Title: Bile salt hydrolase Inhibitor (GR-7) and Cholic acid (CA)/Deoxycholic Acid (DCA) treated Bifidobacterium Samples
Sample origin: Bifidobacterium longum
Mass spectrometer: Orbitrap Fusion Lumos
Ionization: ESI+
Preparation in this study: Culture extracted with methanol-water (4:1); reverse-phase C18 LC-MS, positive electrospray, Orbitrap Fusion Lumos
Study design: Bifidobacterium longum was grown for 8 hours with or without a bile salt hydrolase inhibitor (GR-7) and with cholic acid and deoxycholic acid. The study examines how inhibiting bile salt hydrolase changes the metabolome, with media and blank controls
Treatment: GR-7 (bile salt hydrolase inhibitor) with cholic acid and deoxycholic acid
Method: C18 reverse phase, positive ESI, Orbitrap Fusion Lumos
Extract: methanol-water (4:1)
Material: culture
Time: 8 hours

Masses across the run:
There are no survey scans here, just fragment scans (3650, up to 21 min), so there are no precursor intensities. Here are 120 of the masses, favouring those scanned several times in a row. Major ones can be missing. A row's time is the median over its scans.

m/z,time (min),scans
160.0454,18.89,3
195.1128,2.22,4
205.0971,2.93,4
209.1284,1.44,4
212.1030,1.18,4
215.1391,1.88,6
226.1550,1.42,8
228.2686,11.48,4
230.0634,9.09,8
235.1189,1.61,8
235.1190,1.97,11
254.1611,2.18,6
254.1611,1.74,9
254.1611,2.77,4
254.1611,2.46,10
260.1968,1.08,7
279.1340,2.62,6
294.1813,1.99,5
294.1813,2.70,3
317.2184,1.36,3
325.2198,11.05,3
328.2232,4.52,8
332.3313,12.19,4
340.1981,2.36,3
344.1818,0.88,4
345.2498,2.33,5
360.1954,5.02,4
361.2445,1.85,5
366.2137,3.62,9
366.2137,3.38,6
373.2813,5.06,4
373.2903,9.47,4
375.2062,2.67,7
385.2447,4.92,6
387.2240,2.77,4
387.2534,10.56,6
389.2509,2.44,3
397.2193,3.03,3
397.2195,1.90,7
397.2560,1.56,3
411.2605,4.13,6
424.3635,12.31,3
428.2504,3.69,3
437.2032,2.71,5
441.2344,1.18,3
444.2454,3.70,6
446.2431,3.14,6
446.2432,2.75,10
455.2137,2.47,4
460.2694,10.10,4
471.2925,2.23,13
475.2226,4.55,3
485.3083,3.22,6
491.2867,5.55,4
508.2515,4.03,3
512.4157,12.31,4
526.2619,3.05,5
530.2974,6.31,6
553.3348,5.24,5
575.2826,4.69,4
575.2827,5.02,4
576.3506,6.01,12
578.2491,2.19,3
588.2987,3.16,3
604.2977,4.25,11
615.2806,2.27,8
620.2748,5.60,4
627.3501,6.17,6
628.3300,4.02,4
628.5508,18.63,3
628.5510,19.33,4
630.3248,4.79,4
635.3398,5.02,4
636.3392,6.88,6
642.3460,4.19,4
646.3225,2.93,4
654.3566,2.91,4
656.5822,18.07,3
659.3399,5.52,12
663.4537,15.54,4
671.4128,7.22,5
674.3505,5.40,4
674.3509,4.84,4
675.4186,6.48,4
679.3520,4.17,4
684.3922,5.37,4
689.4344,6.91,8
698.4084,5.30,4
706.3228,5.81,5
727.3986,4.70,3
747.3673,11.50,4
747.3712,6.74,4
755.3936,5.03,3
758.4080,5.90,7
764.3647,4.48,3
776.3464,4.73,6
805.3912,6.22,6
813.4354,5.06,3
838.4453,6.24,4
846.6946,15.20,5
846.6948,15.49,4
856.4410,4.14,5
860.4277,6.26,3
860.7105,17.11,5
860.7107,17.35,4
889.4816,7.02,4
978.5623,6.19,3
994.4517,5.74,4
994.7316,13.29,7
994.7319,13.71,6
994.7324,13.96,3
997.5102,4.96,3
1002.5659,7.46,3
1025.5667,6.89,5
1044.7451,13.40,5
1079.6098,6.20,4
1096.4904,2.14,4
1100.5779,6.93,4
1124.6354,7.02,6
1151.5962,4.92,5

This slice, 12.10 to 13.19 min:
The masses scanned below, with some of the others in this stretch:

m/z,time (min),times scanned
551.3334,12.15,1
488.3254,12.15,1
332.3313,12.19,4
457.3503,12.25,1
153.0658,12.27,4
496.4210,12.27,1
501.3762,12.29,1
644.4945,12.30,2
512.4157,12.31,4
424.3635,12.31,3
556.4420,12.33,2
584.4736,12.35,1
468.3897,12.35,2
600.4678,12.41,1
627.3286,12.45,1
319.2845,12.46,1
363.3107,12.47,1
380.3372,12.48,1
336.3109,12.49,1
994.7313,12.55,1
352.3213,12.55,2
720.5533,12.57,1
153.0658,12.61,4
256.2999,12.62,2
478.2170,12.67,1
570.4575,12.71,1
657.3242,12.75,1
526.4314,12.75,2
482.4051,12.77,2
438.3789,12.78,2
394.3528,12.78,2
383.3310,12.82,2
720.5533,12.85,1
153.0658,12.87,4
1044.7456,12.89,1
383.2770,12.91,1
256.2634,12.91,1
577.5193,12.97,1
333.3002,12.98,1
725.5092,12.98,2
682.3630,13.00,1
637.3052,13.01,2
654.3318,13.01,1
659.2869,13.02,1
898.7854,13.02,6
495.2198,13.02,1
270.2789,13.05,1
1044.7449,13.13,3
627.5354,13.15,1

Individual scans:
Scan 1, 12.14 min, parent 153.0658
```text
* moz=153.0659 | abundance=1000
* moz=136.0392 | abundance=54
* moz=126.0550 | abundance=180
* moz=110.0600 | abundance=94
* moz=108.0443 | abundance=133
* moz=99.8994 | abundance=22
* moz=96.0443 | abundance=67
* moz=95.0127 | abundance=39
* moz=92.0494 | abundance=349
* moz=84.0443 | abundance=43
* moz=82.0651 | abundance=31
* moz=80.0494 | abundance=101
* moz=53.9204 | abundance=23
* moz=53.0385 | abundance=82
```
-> Level 3: C7H8N2O2 | [M+H]+ | Cn1ccc(=O)c(C(=N)O)c1 or isomer.
Peak formulas, by exact mass: m/z 153.0659 C7H9N2O2+ precursor | m/z 136.0392 C7H6NO2+ (loss of NH3) | m/z 108.0443 C6H6NO+ (loss of CH3NO) | m/z 95.0127 C5H3O2+ (loss of C2H6N2) | m/z 92.0494 C6H6N+ (loss of CH3NO2) | m/z 84.0443 C4H6NO+ (loss of C3H3NO) | m/z 80.0494 C5H6N+ (loss of C2H3NO2) | m/z 53.0385 C4H5+ (loss of C3H4N2O2)

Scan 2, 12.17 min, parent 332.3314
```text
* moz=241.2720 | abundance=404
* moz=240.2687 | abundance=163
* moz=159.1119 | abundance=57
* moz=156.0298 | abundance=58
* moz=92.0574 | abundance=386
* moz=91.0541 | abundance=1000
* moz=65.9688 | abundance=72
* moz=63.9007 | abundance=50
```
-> [M]+ of C23H42N: Benzyl-dimethyl-tetradecylammonium, CCCCCCCCCCCCCC[N+](C)(C)Cc1ccccc1, or an isomer much like it.
Peak formulas, by exact mass: m/z 240.2687 C16H34N+ (loss of C7H8) | m/z 91.0541 C7H7+

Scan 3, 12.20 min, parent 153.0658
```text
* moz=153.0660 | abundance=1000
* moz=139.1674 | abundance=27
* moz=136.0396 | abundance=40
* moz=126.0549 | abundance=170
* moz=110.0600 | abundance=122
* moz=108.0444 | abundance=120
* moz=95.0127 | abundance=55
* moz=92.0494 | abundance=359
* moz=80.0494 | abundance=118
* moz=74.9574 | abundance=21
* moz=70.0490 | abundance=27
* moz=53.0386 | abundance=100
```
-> Level 3: C7H8N2O2 | [M+H]+ | OC(=N)c1cn(C)ccc1=O or isomer.
Peak formulas, by exact mass: m/z 153.0660 C7H9N2O2+ precursor | m/z 136.0396 C7H6NO2+ (loss of NH3) | m/z 108.0444 C6H6NO+ (loss of CH3NO) | m/z 95.0127 C5H3O2+ (loss of C2H6N2) | m/z 92.0494 C6H6N+ (loss of CH3NO2) | m/z 80.0494 C5H6N+ (loss of C2H3NO2) | m/z 53.0386 C4H5+ (loss of C3H4N2O2)

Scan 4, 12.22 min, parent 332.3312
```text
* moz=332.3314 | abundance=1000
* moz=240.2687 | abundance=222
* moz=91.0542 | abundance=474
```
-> The ion is C23H42N+.
Peak formulas, by exact mass: m/z 332.3314 C23H42N+ precursor | m/z 240.2687 C16H34N+ (loss of C7H8) | m/z 91.0542 C7H7+

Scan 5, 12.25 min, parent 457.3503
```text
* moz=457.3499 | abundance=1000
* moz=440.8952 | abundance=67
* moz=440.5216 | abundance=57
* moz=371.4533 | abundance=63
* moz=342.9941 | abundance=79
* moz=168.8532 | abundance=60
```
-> The ion is C24H50NaO6+. Another ion of the same compound would help confirm this.

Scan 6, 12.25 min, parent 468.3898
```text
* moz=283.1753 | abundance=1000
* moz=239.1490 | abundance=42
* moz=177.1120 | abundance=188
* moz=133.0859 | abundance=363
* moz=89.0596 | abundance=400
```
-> Likely formula C24H50O7 ([M+NH4]+, ion C24H54NO7+).
Structure candidates for C24H50O7 [M+NH4]+, most likely first: Hexaethylene glycol monododecyl ether, CCCCCCCCCCCCOCCOCCOCCOCCOCCOCCO (45%) | CCCCCCCCCCC(C)OCCOCCOCCOCCOCCOCCO (in silico) (4%) | CCCCCCCC(CCCC)OCCOCCOCCOCCOCCOCCO (3%) | other (48%)
Peak formulas, by exact mass: m/z 283.1753 C12H27O7+ (loss of C12H27N) | m/z 239.1490 C10H23O6+

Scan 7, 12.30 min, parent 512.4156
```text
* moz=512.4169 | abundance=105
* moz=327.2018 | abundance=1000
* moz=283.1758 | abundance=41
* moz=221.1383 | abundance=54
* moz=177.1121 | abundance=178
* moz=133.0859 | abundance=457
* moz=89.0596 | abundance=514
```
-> Likely formula C26H54O8 ([M+NH4]+, ion C26H58NO8+).
Structure candidates for C26H54O8 [M+NH4]+, most likely first: Dodecylheptaglycol, CCCCCCCCCCCCOCCOCCOCCOCCOCCOCCOCCO (18%) | CCCCCCCCCCC(C)OCCOCCOCCOCCOCCOCCOCCO (in silico) (7%) | CCCCCCCC(CCCC)OCCOCCOCCOCCOCCOCCOCCO (6%) | other (69%)
Peak formulas, by exact mass: m/z 512.4169 C26H58NO8+ precursor | m/z 327.2018 C14H31O8+ (loss of C12H27N) | m/z 283.1758 C12H27O7+ | m/z 221.1383 C10H21O5+ | m/z 177.1121 C8H17O4+ | m/z 133.0859 C6H13O3+ | m/z 89.0596 C4H9O2+

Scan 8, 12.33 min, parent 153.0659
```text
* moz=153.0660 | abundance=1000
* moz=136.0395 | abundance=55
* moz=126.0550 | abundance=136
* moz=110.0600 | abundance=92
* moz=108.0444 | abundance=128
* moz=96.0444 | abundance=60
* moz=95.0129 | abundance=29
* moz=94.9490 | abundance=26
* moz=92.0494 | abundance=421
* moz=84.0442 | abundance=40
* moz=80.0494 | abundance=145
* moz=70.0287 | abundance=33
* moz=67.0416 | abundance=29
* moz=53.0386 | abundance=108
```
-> C7H8N2O2, [M+H]+: Cn1ccc(=O)c(C(=N)O)c1 or an isomer (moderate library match).
Peak formulas, by exact mass: m/z 153.0660 C7H9N2O2+ precursor | m/z 136.0395 C7H6NO2+ (loss of NH3) | m/z 108.0444 C6H6NO+ (loss of CH3NO) | m/z 95.0129 C5H3O2+ (loss of C2H6N2) | m/z 92.0494 C6H6N+ (loss of CH3NO2) | m/z 84.0442 C4H6NO+ (loss of C3H3NO) | m/z 80.0494 C5H6N+ (loss of C2H3NO2) | m/z 53.0386 C4H5+ (loss of C3H4N2O2)

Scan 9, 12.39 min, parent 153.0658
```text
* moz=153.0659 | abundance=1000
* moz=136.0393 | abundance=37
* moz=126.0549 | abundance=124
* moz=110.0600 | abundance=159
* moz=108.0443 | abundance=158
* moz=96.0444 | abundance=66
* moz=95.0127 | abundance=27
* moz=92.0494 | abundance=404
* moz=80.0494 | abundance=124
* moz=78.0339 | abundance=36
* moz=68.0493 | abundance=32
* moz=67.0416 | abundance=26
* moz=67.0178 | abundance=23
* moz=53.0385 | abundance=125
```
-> [M+H]+ of C7H8N2O2; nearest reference Cn1ccc(=O)c(C(=N)O)c1, or a close isomer.
Peak formulas, by exact mass: m/z 153.0659 C7H9N2O2+ precursor | m/z 136.0393 C7H6NO2+ (loss of NH3) | m/z 108.0443 C6H6NO+ (loss of CH3NO) | m/z 95.0127 C5H3O2+ (loss of C2H6N2) | m/z 92.0494 C6H6N+ (loss of CH3NO2) | m/z 80.0494 C5H6N+ (loss of C2H3NO2) | m/z 78.0339 C5H4N+ (loss of C2H5NO2) | m/z 68.0493 C4H6N+ (loss of C3H3NO2) | m/z 67.0178 C4H3O+ (loss of C3H6N2O) | m/z 53.0385 C4H5+ (loss of C3H4N2O2)

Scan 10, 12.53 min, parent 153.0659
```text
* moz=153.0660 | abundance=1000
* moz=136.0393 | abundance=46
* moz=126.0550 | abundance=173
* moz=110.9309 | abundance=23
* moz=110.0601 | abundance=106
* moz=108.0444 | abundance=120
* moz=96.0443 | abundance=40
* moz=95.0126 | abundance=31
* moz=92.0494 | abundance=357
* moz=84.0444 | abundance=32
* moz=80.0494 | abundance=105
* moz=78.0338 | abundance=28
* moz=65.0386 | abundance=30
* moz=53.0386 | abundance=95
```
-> [M+H]+ of C7H8N2O2; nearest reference c1(=O)ccn(C)cc1C(=N)O, or a close isomer.
Peak formulas, by exact mass: m/z 153.0660 C7H9N2O2+ precursor | m/z 136.0393 C7H6NO2+ (loss of NH3) | m/z 108.0444 C6H6NO+ (loss of CH3NO) | m/z 95.0126 C5H3O2+ (loss of C2H6N2) | m/z 92.0494 C6H6N+ (loss of CH3NO2) | m/z 84.0444 C4H6NO+ (loss of C3H3NO) | m/z 80.0494 C5H6N+ (loss of C2H3NO2) | m/z 78.0338 C5H4N+ (loss of C2H5NO2) | m/z 53.0386 C4H5+ (loss of C3H4N2O2)

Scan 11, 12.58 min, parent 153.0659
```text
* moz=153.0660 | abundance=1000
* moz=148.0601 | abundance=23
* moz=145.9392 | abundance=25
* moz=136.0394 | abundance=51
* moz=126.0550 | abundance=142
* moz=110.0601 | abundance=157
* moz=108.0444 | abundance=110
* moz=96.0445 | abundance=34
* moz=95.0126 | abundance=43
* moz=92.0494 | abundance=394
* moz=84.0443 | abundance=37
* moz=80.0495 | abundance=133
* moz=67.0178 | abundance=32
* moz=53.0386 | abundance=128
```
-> C7H8N2O2, [M+H]+: Cn1ccc(=O)c(C(=N)O)c1 or an isomer (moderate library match).
Peak formulas, by exact mass: m/z 153.0660 C7H9N2O2+ precursor | m/z 136.0394 C7H6NO2+ (loss of NH3) | m/z 108.0444 C6H6NO+ (loss of CH3NO) | m/z 95.0126 C5H3O2+ (loss of C2H6N2) | m/z 92.0494 C6H6N+ (loss of CH3NO2) | m/z 84.0443 C4H6NO+ (loss of C3H3NO) | m/z 80.0495 C5H6N+ (loss of C2H3NO2) | m/z 67.0178 C4H3O+ (loss of C3H6N2O) | m/z 53.0386 C4H5+ (loss of C3H4N2O2)

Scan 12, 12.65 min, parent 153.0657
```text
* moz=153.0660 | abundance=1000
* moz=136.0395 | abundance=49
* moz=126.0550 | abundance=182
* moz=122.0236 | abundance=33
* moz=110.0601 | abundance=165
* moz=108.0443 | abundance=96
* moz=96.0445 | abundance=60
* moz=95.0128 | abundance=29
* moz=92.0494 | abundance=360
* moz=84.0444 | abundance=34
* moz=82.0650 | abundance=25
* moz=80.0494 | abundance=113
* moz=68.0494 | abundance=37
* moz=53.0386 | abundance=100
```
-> [M+H]+ of C7H8N2O2; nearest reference Cn1ccc(=O)c(C(=N)O)c1, or a close isomer.
Peak formulas, by exact mass: m/z 153.0660 C7H9N2O2+ precursor | m/z 136.0395 C7H6NO2+ (loss of NH3) | m/z 108.0443 C6H6NO+ (loss of CH3NO) | m/z 95.0128 C5H3O2+ (loss of C2H6N2) | m/z 92.0494 C6H6N+ (loss of CH3NO2) | m/z 84.0444 C4H6NO+ (loss of C3H3NO) | m/z 80.0494 C5H6N+ (loss of C2H3NO2) | m/z 68.0494 C4H6N+ (loss of C3H3NO2) | m/z 53.0386 C4H5+ (loss of C3H4N2O2)

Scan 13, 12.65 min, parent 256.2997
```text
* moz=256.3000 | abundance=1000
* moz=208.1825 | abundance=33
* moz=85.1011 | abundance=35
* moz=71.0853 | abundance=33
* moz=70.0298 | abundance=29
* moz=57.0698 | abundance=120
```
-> The ion is C17H38N+.
Peak formulas, by exact mass: m/z 256.3000 C17H38N+ precursor | m/z 85.1011 C6H13+ (loss of C11H25N) | m/z 71.0853 C5H11+ (loss of C12H27N) | m/z 57.0698 C4H9+ (loss of C13H29N)

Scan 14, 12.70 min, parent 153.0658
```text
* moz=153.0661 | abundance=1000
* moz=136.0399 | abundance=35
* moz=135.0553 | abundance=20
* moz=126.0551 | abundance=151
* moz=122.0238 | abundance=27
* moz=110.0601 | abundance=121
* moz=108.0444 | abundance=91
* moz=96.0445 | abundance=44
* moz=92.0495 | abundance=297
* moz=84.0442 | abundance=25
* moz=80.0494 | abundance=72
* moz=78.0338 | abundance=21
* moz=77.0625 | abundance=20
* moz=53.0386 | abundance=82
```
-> [M+H]+ of C7H8N2O2: N1-Methyl-2-pyridone-5-carboxamide, Cn1cc(C(N)=O)ccc1=O, or an isomer much like it.
Structure candidates for C7H8N2O2 [M+H]+, most likely first: N1-Methyl-2-pyridone-5-carboxamide, Cn1cc(C(N)=O)ccc1=O (47%) | other (53%)
Peak formulas, by exact mass: m/z 153.0661 C7H9N2O2+ precursor | m/z 136.0399 C7H6NO2+ (loss of NH3) | m/z 135.0553 C7H7N2O+ (loss of H2O) | m/z 126.0551 C6H8NO2+ (loss of HCN) | m/z 122.0238 C6H4NO2+ (loss of CH5N) | m/z 110.0601 C6H8NO+ (loss of HNCO) | m/z 108.0444 C6H6NO+ (loss of CH3NO) | m/z 96.0445 C5H6NO+ (loss of C2H3NO) | m/z 92.0495 C6H6N+ (loss of CH3NO2) | m/z 84.0442 C4H6NO+ (loss of C3H3NO) | m/z 80.0494 C5H6N+ (loss of C2H3NO2) | m/z 78.0338 C5H4N+ (loss of C2H5NO2) | m/z 53.0386 C4H5+ (loss of C3H4N2O2)

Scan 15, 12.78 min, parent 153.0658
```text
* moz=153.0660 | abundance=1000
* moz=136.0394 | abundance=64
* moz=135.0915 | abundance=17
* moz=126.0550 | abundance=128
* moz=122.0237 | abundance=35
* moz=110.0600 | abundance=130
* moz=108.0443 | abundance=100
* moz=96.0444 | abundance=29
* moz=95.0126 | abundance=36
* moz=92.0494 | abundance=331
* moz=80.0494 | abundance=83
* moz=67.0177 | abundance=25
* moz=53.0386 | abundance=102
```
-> C7H8N2O2, [M+H]+: Cn1ccc(=O)c(C(=N)O)c1 or an isomer (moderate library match).
Peak formulas, by exact mass: m/z 153.0660 C7H9N2O2+ precursor | m/z 136.0394 C7H6NO2+ (loss of NH3) | m/z 108.0443 C6H6NO+ (loss of CH3NO) | m/z 95.0126 C5H3O2+ (loss of C2H6N2) | m/z 92.0494 C6H6N+ (loss of CH3NO2) | m/z 80.0494 C5H6N+ (loss of C2H3NO2) | m/z 67.0177 C4H3O+ (loss of C3H6N2O) | m/z 53.0386 C4H5+ (loss of C3H4N2O2)

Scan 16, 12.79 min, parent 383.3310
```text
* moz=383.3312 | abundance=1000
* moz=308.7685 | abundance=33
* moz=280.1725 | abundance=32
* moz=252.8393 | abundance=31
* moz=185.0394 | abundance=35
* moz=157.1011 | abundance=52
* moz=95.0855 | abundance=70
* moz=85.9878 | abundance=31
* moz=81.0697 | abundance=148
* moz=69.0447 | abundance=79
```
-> Tentative composition C27H43O+.
Structure candidates for C27H42O [M+H]+, most likely first: 3,5-cholestadien-7-one, CC(C)CCCC(C)C1CCC2C3C(=O)C=C4C=CCCC4(C)C3CCC12C (30%) | CC(C)CCCC(C)C1CCC2C3C(C=O)=C4C=CCCC4(C)C3CCC12C (7%) | other (63%)
Peak formulas, by exact mass: m/z 383.3312 C27H43O+ precursor | m/z 157.1011 C12H13+ | m/z 95.0855 C7H11+ | m/z 81.0697 C6H9+

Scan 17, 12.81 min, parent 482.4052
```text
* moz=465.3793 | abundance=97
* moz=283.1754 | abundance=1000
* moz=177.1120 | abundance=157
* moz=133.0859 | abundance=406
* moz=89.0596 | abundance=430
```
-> Likely formula C25H52O7 ([M+NH4]+, ion C25H56NO7+).
Structure candidates for C25H52O7 [M+NH4]+, most likely first: CCCCCCCCCCCCCOCCOCCOCCOCCOCCOCCO (28%) | CCCCCCCCCCCC(C)OCCOCCOCCOCCOCCOCCO (in silico) (6%) | other (66%)
Peak formulas, by exact mass: m/z 465.3793 C25H53O7+ (loss of NH3) | m/z 283.1754 C12H27O7+ (loss of C13H29N)

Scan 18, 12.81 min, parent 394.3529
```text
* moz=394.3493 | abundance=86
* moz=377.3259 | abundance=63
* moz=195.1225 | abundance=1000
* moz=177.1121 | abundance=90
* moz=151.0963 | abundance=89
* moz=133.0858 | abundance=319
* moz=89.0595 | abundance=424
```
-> Likely formula C21H44O5 ([M+NH4]+, ion C21H48NO5+). Class: Organooxygen compounds.
Structure candidates for C21H44O5 [M+NH4]+, most likely first: 2-[2-[2-(2-tridecoxyethoxy)ethoxy]ethoxy]ethanol, CCCCCCCCCCCCCOCCOCCOCCOCCO (13%) | 2-[2-[2-(2-tridecan-7-yloxyethoxy)ethoxy]ethoxy]ethanol, CCCCCCC(CCCCCC)OCCOCCOCCOCCO (6%) | CCCCCCCCCCCC(C)OCCOCCOCCOCCO (in silico) (4%) | other (77%)
Peak formulas, by exact mass: m/z 394.3493 C21H48NO5+ precursor | m/z 377.3259 C21H45O5+ (loss of NH3) | m/z 195.1225 C8H19O5+ (loss of C13H29N) | m/z 151.0963 C6H15O4+

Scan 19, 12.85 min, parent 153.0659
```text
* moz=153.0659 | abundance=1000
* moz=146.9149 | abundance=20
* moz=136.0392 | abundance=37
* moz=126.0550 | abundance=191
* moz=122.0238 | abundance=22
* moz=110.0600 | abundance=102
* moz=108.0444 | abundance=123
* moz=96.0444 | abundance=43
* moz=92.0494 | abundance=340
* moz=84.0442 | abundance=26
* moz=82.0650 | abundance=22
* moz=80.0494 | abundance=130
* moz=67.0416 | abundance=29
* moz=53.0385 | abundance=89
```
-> Likely N1-Methyl-4-pyridone-3-carboxamide, Cn1ccc(=O)c(C(N)=O)c1 (C7H8N2O2, [M+H]+).
Structure candidates for C7H8N2O2 [M+H]+, most likely first: N1-Methyl-4-pyridone-3-carboxamide, Cn1ccc(=O)c(C(N)=O)c1 (76%) | N1-Methyl-2-pyridone-5-carboxamide, Cn1cc(C(N)=O)ccc1=O (19%) | other (5%)
Peak formulas, by exact mass: m/z 153.0659 C7H9N2O2+ precursor | m/z 136.0392 C7H6NO2+ (loss of NH3) | m/z 126.0550 C6H8NO2+ (loss of HCN) | m/z 122.0238 C6H4NO2+ (loss of CH5N) | m/z 110.0600 C6H8NO+ (loss of HNCO) | m/z 108.0444 C6H6NO+ (loss of CH3NO) | m/z 96.0444 C5H6NO+ (loss of C2H3NO) | m/z 92.0494 C6H6N+ (loss of CH3NO2) | m/z 84.0442 C4H6NO+ (loss of C3H3NO) | m/z 82.0650 C5H8N+ (loss of C2HNO2) | m/z 80.0494 C5H6N+ (loss of C2H3NO2) | m/z 53.0385 C4H5+ (loss of C3H4N2O2)

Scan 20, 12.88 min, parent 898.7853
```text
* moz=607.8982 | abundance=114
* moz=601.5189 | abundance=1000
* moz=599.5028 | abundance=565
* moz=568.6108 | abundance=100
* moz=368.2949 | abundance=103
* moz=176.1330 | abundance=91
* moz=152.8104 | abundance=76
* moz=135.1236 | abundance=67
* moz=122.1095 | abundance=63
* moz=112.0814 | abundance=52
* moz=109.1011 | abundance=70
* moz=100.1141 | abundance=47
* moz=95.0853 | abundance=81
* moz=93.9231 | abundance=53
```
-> Lipid: TG 54:5 (C57H100O6, [M+NH4]+). Sum composition; the individual chains are not resolved.
Peak formulas, by exact mass: m/z 601.5189 C39H69O4+ | m/z 599.5028 C39H67O4+ | m/z 368.2949 C25H38NO+ | m/z 109.1011 C8H13+ | m/z 95.0853 C7H11+

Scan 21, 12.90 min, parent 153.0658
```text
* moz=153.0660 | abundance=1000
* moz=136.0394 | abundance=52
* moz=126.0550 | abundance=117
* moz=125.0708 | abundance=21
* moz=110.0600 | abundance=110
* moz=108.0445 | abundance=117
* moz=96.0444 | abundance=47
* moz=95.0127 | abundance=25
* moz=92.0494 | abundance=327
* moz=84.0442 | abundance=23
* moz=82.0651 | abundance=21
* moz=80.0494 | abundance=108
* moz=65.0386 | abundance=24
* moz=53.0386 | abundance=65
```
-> Level 3: C7H8N2O2 | [M+H]+ | Cn1ccc(=O)c(C(=N)O)c1 or isomer.
Peak formulas, by exact mass: m/z 153.0660 C7H9N2O2+ precursor | m/z 136.0394 C7H6NO2+ (loss of NH3) | m/z 108.0445 C6H6NO+ (loss of CH3NO) | m/z 95.0127 C5H3O2+ (loss of C2H6N2) | m/z 92.0494 C6H6N+ (loss of CH3NO2) | m/z 84.0442 C4H6NO+ (loss of C3H3NO) | m/z 80.0494 C5H6N+ (loss of C2H3NO2) | m/z 53.0386 C4H5+ (loss of C3H4N2O2)

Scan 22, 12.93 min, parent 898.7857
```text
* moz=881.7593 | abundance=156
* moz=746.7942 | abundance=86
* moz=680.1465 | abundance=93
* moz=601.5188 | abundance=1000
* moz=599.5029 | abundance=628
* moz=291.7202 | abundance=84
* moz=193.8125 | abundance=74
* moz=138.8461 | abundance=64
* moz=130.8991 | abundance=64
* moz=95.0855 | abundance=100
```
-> Lipid: TG 54:5 (C57H100O6, [M+NH4]+).
Peak formulas, by exact mass: m/z 881.7593 C57H101O6+ (loss of NH3) | m/z 601.5188 C39H69O4+ | m/z 599.5029 C39H67O4+ | m/z 95.0855 C7H11+

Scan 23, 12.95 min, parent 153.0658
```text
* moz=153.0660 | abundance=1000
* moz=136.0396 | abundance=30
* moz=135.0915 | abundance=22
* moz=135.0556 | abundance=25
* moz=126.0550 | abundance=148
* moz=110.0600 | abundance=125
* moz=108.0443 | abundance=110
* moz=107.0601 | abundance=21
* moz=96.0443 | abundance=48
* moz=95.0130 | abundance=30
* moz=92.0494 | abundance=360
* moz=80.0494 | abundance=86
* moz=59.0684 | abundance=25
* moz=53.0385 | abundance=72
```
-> Likely N1-Methyl-4-pyridone-3-carboxamide, Cn1ccc(=O)c(C(N)=O)c1 (C7H8N2O2, [M+H]+). Class: Pyridines and derivatives.
Structure candidates for C7H8N2O2 [M+H]+, most likely first: N1-Methyl-4-pyridone-3-carboxamide, Cn1ccc(=O)c(C(N)=O)c1 (76%) | N1-Methyl-2-pyridone-5-carboxamide, Cn1cc(C(N)=O)ccc1=O (19%) | other (5%)
Peak formulas, by exact mass: m/z 153.0660 C7H9N2O2+ precursor | m/z 136.0396 C7H6NO2+ (loss of NH3) | m/z 135.0556 C7H7N2O+ (loss of H2O) | m/z 126.0550 C6H8NO2+ (loss of HCN) | m/z 110.0600 C6H8NO+ (loss of HNCO) | m/z 108.0443 C6H6NO+ (loss of CH3NO) | m/z 107.0601 C6H7N2+ (loss of CH2O2) | m/z 96.0443 C5H6NO+ (loss of C2H3NO) | m/z 95.0130 C5H3O2+ (loss of C2H6N2) | m/z 92.0494 C6H6N+ (loss of CH3NO2) | m/z 80.0494 C5H6N+ (loss of C2H3NO2) | m/z 53.0385 C4H5+ (loss of C3H4N2O2)

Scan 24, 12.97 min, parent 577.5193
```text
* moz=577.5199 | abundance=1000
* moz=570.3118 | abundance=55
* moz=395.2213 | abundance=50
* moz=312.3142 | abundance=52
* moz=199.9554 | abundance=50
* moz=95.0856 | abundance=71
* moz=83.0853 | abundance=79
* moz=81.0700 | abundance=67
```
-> Tentative composition C37H69O4+.
Peak formulas, by exact mass: m/z 577.5199 C37H69O4+ precursor | m/z 95.0856 C7H11+ | m/z 83.0853 C6H11+ | m/z 81.0700 C6H9+

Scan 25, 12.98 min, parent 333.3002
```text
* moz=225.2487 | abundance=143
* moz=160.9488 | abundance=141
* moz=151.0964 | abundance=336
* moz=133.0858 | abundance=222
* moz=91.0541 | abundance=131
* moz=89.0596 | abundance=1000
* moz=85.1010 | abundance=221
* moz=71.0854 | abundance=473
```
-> Tentatively 2-[2-(2-tridecoxyethoxy)ethoxy]ethanol, CCCCCCCCCCCCCOCCOCCOCCO or a related isomer (C19H40O4, [M+H]+). Class: Organooxygen compounds.
Peak formulas, by exact mass: m/z 151.0964 C6H15O4+ (loss of C13H26) | m/z 91.0541 C7H7+ | m/z 85.1010 C6H13+ | m/z 71.0854 C5H11+

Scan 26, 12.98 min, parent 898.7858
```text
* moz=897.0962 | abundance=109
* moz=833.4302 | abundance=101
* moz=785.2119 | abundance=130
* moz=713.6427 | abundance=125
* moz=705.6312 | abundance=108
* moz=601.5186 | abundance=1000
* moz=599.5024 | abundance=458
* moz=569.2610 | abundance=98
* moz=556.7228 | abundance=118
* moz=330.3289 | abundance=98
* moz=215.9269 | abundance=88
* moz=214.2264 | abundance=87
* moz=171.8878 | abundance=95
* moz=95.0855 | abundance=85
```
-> Level 3: TG 54:5 | C57H100O6 | [M+NH4]+.
Peak formulas, by exact mass: m/z 713.6427 C47H85O4+ (loss of C10H19NO2) | m/z 601.5186 C39H69O4+ | m/z 599.5024 C39H67O4+ | m/z 95.0855 C7H11+

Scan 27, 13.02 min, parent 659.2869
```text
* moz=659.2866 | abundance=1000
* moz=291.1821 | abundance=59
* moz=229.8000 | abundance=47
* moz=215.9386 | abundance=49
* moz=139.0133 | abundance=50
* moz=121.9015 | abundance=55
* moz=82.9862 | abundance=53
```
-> Tentative composition C33H50NaO8P2+. Another ion of the same compound would help confirm this.

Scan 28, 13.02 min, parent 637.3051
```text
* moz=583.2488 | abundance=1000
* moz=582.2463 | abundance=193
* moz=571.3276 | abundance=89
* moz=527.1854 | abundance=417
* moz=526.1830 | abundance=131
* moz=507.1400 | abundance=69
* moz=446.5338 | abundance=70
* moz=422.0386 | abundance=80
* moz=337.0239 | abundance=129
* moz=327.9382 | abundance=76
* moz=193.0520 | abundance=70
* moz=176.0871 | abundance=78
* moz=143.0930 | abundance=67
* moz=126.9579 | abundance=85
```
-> Tentative composition C33H51O8P2+. A better scan would help confirm this. Some main peaks are unassigned, so the spectrum may be mixed.

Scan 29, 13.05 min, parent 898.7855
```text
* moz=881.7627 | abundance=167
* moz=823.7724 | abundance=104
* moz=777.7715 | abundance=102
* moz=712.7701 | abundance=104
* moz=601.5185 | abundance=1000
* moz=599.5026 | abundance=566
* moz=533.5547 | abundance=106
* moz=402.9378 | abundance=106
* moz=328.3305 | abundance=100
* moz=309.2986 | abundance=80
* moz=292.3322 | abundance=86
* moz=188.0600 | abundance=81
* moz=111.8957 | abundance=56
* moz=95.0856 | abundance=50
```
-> triacylglycerol; TG 54:5; C57H100O6; [M+NH4]+.
Peak formulas, by exact mass: m/z 777.7715 C54H99NO+• | m/z 712.7701 C50H98N+ (loss of C7H6O6) | m/z 601.5185 C39H69O4+ | m/z 599.5026 C39H67O4+ | m/z 95.0856 C7H11+

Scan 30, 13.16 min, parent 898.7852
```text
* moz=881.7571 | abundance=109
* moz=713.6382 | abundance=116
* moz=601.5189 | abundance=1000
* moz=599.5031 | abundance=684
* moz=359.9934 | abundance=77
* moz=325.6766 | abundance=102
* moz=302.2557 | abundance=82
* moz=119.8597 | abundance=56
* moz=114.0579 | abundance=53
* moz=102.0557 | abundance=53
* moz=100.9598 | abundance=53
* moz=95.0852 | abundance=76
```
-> Lipid: TG 54:5 (C57H100O6, [M+NH4]+).
Peak formulas, by exact mass: m/z 881.7571 C57H101O6+ (loss of NH3) | m/z 601.5189 C39H69O4+ | m/z 599.5031 C39H67O4+ | m/z 102.0557 C4H8NO2+ | m/z 95.0852 C7H11+

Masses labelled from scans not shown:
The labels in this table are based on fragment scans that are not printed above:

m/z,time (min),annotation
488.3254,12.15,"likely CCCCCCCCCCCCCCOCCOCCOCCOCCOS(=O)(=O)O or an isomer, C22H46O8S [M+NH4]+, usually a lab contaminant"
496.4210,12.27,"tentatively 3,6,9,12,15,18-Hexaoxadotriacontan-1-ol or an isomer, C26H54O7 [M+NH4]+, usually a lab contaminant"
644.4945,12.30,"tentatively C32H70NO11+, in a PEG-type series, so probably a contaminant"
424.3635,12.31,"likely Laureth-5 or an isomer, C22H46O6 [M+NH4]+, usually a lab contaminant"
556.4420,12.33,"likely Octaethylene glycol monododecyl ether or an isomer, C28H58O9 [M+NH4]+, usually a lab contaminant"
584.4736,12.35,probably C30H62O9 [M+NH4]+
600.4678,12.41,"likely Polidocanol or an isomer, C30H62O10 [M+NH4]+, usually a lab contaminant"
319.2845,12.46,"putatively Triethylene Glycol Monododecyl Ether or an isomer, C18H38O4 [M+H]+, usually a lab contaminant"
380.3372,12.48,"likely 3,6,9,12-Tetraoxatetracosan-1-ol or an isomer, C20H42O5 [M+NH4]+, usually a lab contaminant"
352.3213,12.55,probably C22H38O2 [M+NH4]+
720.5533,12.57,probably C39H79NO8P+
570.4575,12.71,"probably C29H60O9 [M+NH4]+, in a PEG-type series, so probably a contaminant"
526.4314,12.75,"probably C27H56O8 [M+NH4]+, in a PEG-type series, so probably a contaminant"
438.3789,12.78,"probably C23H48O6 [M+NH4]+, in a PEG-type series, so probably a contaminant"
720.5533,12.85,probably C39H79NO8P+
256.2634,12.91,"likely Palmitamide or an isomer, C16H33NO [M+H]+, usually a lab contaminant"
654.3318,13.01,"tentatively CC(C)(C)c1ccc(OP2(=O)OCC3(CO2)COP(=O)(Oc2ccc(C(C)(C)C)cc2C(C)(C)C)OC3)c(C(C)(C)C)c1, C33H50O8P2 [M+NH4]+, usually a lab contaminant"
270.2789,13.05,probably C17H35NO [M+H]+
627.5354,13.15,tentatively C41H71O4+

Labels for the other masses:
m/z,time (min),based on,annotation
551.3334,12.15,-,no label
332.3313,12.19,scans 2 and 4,"Benzyl-dimethyl-tetradecylammonium or an isomer, C23H42N [M]+, usually a lab contaminant"
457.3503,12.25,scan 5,probably C24H50NaO6+
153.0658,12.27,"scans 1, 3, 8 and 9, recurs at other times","tentatively Cn1ccc(=O)c(C(=N)O)c1 or an isomer, C7H8N2O2 [M+H]+ (perhaps background, or a peak's tail)"
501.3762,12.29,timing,"probably [M+Na]+ of the molecule that gives 496.4210 (tentatively 3,6,9,12,15,18-Hexaoxadotriacontan-1-ol or an isomer), usually a lab contaminant"
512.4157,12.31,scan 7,"probably C26H54O8 [M+NH4]+, in a PEG-type series, so probably a contaminant"
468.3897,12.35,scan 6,"probably C24H50O7 [M+NH4]+, in a PEG-type series, so probably a contaminant"
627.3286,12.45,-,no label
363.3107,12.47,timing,"probably [M+H]+ of the molecule that gives 380.3372 (likely 3,6,9,12-Tetraoxatetracosan-1-ol or an isomer), usually a lab contaminant"
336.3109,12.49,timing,"probably [M+NH4]+ of the molecule that gives 319.2845 (putatively Triethylene Glycol Monododecyl Ether or an isomer), usually a lab contaminant"
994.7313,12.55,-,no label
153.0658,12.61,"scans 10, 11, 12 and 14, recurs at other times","N1-Methyl-2-pyridone-5-carboxamide or an isomer, C7H8N2O2 [M+H]+ (perhaps background, or a peak's tail)"
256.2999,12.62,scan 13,C17H38N+
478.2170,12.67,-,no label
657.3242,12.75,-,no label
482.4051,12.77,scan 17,"probably C25H52O7 [M+NH4]+, in a PEG-type series, so probably a contaminant"
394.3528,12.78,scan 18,"probably C21H44O5 [M+NH4]+, in a PEG-type series, so probably a contaminant"
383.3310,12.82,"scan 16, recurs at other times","tentatively C27H43O+ (perhaps background, or a peak's tail)"
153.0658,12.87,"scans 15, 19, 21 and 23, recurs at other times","likely N1-Methyl-4-pyridone-3-carboxamide, C7H8N2O2 [M+H]+ (perhaps background, or a peak's tail)"
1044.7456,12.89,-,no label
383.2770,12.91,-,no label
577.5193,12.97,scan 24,tentatively C37H69O4+
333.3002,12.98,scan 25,"tentatively 2-[2-(2-tridecoxyethoxy)ethoxy]ethanol or an isomer, C19H40O4 [M+H]+, usually a lab contaminant"
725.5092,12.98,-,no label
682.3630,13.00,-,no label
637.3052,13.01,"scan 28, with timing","probably [M+H]+ of the molecule that gives 654.3318 (C33H50O8P2), usually a lab contaminant"
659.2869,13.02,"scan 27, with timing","probably [M+Na]+ of the molecule that gives 654.3318 (C33H50O8P2), usually a lab contaminant"
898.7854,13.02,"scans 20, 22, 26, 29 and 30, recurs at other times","TG 54:5, C57H100O6 [M+NH4]+ (perhaps background, or a peak's tail)"
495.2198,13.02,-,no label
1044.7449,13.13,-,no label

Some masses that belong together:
- At 12.27 min, 2 masses probably come from one molecule, tentatively 3,6,9,12,15,18-Hexaoxadotriacontan-1-ol or an isomer (C26H54O7), usually a lab contaminant: 496.4210 [M+NH4]+ and 501.3762 [M+Na]+.
- At 12.46 min, 2 masses probably come from one molecule, putatively Triethylene Glycol Monododecyl Ether or an isomer (C18H38O4), usually a lab contaminant: 319.2845 [M+H]+ and 336.3109 [M+NH4]+.
- At 12.48 min, 2 masses probably come from one molecule, likely 3,6,9,12-Tetraoxatetracosan-1-ol or an isomer (C20H42O5), usually a lab contaminant: 380.3372 [M+NH4]+ and 363.3107 [M+H]+.
- At 13.01 min, 3 masses probably come from one molecule, tentatively CC(C)(C)c1ccc(OP2(=O)OCC3(CO2)COP(=O)(Oc2ccc(C(C)(C)C)cc2C(C)(C)C)OC3)c(C(C)(C)C)c1 (C33H50O8P2), usually a lab contaminant: 654.3318 [M+NH4]+, 637.3052 [M+H]+ and 659.2869 [M+Na]+.